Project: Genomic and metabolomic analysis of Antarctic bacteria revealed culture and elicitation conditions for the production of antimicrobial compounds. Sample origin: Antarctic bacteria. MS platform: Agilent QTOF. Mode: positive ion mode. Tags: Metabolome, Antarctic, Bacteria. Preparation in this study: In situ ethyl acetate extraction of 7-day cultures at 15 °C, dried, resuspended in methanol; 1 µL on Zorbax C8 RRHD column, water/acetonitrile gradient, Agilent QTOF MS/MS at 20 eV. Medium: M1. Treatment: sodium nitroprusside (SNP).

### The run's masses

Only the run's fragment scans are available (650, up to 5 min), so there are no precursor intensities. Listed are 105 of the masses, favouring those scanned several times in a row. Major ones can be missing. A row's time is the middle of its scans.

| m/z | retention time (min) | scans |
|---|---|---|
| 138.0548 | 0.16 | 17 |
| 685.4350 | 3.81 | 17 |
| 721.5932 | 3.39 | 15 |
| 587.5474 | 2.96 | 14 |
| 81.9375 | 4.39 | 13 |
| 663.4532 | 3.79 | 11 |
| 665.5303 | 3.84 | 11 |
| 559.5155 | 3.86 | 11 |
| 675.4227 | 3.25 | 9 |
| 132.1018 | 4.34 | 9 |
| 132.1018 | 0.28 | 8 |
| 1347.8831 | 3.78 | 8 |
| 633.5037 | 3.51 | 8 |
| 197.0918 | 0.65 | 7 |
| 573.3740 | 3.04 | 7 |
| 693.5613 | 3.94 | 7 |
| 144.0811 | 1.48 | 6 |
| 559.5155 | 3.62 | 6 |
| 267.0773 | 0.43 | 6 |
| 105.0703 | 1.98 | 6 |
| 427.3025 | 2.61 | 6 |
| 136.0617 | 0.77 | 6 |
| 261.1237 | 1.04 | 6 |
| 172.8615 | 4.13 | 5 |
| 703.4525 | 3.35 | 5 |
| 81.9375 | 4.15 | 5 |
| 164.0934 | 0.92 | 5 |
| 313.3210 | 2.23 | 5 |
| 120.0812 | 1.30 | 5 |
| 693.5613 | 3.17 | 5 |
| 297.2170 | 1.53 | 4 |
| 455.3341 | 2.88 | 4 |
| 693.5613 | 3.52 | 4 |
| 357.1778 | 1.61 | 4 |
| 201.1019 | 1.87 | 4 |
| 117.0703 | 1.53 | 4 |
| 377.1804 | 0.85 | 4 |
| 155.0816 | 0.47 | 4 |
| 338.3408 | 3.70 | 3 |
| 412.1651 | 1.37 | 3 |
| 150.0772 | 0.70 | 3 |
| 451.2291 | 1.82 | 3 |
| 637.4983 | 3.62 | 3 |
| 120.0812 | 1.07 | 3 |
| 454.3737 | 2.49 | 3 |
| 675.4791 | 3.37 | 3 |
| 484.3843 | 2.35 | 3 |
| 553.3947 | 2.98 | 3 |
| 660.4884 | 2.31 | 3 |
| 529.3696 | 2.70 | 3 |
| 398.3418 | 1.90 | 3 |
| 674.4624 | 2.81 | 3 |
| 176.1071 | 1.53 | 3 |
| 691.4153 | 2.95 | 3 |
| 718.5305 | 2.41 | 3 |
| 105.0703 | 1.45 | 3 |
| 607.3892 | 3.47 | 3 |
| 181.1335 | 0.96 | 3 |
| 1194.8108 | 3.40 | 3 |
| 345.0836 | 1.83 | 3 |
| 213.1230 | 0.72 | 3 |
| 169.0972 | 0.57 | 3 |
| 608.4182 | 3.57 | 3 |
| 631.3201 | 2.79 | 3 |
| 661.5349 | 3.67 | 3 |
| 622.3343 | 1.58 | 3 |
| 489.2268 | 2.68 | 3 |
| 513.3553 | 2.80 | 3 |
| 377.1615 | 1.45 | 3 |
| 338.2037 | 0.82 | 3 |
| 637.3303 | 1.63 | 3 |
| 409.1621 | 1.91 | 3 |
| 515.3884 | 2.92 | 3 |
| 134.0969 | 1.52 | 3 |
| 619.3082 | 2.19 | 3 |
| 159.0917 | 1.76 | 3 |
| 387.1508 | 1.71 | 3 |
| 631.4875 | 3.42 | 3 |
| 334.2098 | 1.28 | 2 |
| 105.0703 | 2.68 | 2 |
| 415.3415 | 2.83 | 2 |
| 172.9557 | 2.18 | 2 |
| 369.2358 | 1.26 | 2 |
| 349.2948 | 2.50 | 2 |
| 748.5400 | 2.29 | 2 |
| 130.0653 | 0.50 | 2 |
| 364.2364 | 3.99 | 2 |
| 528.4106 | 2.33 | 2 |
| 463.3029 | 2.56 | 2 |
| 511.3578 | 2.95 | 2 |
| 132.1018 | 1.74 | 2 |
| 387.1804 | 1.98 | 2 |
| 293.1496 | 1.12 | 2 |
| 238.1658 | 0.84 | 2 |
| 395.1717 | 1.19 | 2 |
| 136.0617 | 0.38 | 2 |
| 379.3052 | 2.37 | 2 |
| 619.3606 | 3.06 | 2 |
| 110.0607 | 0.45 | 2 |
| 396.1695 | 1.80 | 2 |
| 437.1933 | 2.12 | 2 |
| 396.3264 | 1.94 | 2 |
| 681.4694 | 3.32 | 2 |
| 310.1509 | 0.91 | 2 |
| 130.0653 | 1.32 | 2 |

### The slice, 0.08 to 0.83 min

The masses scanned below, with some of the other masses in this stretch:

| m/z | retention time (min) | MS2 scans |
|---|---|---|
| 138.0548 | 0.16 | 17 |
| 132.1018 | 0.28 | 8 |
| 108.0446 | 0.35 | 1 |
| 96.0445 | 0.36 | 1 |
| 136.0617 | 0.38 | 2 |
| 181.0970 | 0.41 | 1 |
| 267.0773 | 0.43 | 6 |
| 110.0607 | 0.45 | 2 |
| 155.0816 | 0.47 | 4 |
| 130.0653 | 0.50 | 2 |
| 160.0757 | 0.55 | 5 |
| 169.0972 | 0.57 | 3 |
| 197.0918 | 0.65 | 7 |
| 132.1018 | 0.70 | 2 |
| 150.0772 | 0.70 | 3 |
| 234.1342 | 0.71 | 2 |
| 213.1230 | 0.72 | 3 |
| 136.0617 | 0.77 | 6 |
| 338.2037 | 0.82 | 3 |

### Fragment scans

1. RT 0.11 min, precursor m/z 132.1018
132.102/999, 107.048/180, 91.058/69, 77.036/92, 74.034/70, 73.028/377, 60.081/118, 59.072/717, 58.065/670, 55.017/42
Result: C6H14NO2+; most likely C6H13NO2 as [M+H]+. No structure assigned. Estimated probability 0.90.
Chance of each structure for C6H13NO2 [M+H]+:
56% Beta-alanine betaine, C[N+](C)(C)CCC(=O)[O-]
44% not listed

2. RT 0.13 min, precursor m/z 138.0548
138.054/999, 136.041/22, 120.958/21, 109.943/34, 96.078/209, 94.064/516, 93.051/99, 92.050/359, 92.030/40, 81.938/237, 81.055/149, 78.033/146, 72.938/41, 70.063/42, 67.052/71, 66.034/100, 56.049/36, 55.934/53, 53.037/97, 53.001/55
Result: Composition C7H8NO2+; not identified further. Estimated probability 1.00. Class: Pyridines and derivatives.

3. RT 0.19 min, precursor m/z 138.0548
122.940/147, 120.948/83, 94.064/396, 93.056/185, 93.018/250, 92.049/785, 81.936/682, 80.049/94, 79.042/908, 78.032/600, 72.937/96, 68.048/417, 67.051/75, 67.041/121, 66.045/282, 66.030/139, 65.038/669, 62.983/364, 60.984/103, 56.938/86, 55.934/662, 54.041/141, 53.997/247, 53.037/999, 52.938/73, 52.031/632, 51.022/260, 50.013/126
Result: C7H7NO2, [M+H]+: Trigonelline or an isomer (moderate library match). C[n+]1cccc(C(=O)[O-])c1. (Organoheterocyclic compounds / Pyridines and derivatives)

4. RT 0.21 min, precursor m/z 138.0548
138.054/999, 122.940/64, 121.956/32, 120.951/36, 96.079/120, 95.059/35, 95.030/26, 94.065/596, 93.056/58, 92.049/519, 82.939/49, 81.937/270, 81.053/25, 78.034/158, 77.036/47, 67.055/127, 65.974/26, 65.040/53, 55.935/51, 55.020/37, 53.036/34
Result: Composition C7H8NO2+; not identified further. Estimated probability 1.00. Class: Pyridines and derivatives.

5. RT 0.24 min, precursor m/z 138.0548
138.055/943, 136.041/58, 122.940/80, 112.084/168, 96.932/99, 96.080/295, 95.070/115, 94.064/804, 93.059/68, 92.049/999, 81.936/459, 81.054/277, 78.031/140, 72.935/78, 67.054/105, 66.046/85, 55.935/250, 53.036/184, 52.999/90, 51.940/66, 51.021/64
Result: Composition C7H8NO2+; not identified further. Estimated probability 1.00. Class: Pyridines and derivatives.

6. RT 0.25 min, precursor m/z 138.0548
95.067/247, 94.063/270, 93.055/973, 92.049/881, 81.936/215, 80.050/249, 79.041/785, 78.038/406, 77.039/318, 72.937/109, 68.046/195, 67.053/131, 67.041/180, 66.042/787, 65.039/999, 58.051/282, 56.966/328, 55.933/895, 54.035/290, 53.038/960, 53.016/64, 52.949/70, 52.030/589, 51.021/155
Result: Composition C7H8NO2+; not identified further. Estimated probability 1.00. Class: Pyridines and derivatives.

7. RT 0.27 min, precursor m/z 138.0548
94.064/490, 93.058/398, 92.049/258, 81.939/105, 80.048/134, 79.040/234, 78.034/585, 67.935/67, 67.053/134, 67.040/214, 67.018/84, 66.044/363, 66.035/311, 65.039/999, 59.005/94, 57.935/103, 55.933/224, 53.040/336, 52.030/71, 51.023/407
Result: Composition C7H8NO2+; not identified further. Estimated probability 1.00. Class: Pyridines and derivatives.

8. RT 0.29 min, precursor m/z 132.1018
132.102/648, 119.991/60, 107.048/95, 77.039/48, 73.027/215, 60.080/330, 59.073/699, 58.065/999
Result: C6H14NO2+; most likely C6H13NO2 as [M+H]+. No structure assigned. Estimated probability 0.90.
Chance of each structure for C6H13NO2 [M+H]+:
56% Beta-alanine betaine, C[N+](C)(C)CCC(=O)[O-]
44% not listed

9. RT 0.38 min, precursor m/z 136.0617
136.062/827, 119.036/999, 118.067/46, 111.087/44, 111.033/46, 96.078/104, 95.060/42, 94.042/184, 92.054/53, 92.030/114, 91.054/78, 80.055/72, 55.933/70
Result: Composition C5H6N5+; not identified further. Estimated probability 0.98. Class: Imidazopyrimidines.

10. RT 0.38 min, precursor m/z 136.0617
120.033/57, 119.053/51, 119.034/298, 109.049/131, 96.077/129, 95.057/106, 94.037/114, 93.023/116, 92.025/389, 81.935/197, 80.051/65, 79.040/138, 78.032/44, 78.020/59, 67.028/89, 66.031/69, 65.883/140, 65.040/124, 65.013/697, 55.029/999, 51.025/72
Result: Composition C5H6N5+; not identified further. Estimated probability 0.99.

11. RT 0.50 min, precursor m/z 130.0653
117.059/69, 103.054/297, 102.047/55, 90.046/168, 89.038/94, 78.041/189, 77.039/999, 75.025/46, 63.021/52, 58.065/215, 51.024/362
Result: Composition C9H8N+; not identified further. Estimated probability 1.00.

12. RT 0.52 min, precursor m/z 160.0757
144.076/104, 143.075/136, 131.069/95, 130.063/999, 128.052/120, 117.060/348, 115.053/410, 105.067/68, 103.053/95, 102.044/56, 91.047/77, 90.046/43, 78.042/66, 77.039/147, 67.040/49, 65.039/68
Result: C10H10NO+; most likely C10H9NO as [M+H]+. No structure assigned. Estimated probability 0.97.

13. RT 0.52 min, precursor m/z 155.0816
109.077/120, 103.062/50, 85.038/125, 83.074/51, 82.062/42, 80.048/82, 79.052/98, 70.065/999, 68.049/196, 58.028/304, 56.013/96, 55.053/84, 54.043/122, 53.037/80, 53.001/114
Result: C7H11N2O2+; most likely C7H10N2O2 as [M+H]+. No structure assigned. Estimated probability 0.95. Class: Carboxylic acids and derivatives.
Chance of each structure for C7H10N2O2 [M+H]+:
36% Cyclo-prolylglycine, O=C1NCC(=O)N2CCCC12
15% 3-prop-2-enylpiperazine-2,5-dione, C=CCC1NC(=O)CNC1=O
6% 3-propan-2-ylidenepiperazine-2,5-dione, CC(C)=C1NC(=O)CNC1=O
3% 6,7,8,8a-tetrahydro-4H-pyrrolo[1,2-a]pyrazine-1,3-dione, O=C1CN2CCCC2C(=O)N1
40% not listed

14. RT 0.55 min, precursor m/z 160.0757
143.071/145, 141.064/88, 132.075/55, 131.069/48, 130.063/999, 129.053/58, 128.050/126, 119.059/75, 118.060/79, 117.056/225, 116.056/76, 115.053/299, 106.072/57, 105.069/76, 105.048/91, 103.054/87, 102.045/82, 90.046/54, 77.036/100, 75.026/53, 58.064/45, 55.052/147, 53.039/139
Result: C10H10NO+; most likely C10H9NO as [M+H]+. No structure assigned. Estimated probability 0.94.

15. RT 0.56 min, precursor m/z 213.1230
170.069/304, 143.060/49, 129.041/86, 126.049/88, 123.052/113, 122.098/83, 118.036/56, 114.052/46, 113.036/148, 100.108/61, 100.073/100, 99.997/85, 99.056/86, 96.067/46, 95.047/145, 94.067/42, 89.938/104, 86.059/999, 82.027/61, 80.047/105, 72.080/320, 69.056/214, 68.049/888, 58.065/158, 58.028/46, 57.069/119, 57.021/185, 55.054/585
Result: C10H17N2O3+; most likely C10H16N2O3 as [M+H]+. No structure assigned. Estimated probability 0.94. Class: Carboxylic acids and derivatives.
Chance of each structure for C10H16N2O3 [M+H]+:
49% CC(C)C1NC(=O)C2CC(O)CN2C1=O
10% CC(C)C1NC(=O)C2C(O)CCN2C1=O
41% not listed

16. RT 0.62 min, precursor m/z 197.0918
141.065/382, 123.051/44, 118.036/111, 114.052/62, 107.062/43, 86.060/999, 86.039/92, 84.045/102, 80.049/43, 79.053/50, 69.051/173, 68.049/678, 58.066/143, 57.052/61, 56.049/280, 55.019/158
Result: C9H13N2O3+; most likely C9H12N2O3 as [M+H]+. No structure assigned. Estimated probability 0.88.
Chance of each structure for C9H12N2O3 [M+H]+:
4% C=CCN1C(=O)N2CCCC2(O)C1=O
3% C=CCN1C(=O)C2CC(O)CN2C1=O (in silico)
3% C=CC1NC(=O)C2CC(O)CN2C1=O (in silico)
3% O=C1C2CC(O)CN2C(=O)N1C1CC1 (in silico)
87% not listed

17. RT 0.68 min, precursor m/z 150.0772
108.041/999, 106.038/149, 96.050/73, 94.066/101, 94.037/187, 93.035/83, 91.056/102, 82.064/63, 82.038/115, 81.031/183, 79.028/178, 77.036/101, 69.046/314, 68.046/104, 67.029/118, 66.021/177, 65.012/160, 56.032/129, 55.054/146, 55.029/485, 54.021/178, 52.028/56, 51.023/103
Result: Composition C6H8N5+; not identified further. Estimated probability 0.91.

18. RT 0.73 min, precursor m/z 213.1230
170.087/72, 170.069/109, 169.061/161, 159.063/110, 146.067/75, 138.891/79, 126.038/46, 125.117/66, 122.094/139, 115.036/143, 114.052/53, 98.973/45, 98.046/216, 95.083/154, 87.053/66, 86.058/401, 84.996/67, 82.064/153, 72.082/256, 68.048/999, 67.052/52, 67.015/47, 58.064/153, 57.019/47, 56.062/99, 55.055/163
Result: C10H17N2O3+; most likely C10H16N2O3 as [M+H]+. No structure assigned. Estimated probability 0.91. Class: Carboxylic acids and derivatives.
Chance of each structure for C10H16N2O3 [M+H]+:
49% CC(C)C1NC(=O)C2CC(O)CN2C1=O
10% CC(C)C1NC(=O)C2C(O)CCN2C1=O
41% not listed

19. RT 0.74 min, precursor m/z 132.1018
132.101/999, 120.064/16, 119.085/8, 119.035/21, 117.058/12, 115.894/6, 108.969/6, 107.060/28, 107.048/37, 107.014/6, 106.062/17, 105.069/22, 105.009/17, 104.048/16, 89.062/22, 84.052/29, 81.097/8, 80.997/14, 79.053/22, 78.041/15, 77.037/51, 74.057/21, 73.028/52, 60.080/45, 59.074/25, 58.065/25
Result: C6H14NO2+; most likely C6H13NO2 as [M+H]+. No structure assigned.

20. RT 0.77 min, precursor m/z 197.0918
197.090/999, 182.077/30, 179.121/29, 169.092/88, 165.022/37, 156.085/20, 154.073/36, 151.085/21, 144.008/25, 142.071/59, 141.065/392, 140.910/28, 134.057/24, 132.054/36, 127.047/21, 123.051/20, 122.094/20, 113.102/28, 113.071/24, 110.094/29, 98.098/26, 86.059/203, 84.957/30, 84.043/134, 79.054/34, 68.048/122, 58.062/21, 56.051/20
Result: C9H13N2O3+; most likely C9H12N2O3 as [M+H]+. No structure assigned. This scan alone may not settle the call. Estimated probability 0.84.

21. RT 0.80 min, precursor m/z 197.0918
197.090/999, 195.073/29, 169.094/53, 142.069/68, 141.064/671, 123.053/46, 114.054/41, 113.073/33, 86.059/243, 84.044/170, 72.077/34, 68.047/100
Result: Composition C9H13N2O3+; not identified further. Estimated probability 0.99.
Chance of each structure:
11% CC=C1NC(=O)C2CC(O)CN2C1=O as [M+H]+ (in silico)
5% O=C1NC(CCO)C(=O)N2CC(O)CC12 as [M+H-H2O]+
84% not listed

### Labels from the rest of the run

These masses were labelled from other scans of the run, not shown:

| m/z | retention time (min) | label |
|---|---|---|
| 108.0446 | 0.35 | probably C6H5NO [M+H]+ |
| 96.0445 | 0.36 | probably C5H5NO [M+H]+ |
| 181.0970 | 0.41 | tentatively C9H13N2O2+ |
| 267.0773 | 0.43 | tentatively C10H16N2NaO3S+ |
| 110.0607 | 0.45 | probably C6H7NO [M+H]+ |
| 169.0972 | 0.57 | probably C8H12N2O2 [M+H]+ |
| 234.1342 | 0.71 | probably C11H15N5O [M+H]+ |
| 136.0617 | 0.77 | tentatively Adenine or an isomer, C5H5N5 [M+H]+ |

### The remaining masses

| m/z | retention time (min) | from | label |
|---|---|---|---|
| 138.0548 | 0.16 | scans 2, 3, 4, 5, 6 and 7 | tentatively Trigonelline or an isomer, C7H7NO2 [M+H]+ |
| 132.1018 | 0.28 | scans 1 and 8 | probably C6H13NO2 [M+H]+ |
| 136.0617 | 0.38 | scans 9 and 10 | C5H6N5+ |
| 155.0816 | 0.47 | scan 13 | probably C7H10N2O2 [M+H]+ |
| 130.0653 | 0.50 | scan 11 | C9H8N+ |
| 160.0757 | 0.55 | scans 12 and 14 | probably C10H9NO [M+H]+ |
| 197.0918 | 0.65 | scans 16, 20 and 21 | probably C9H12N2O3 [M+H]+ |
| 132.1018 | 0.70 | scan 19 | probably C6H13NO2 [M+H]+ |
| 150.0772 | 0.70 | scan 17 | C6H8N5+ |
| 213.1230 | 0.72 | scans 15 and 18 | probably C10H16N2O3 [M+H]+ |
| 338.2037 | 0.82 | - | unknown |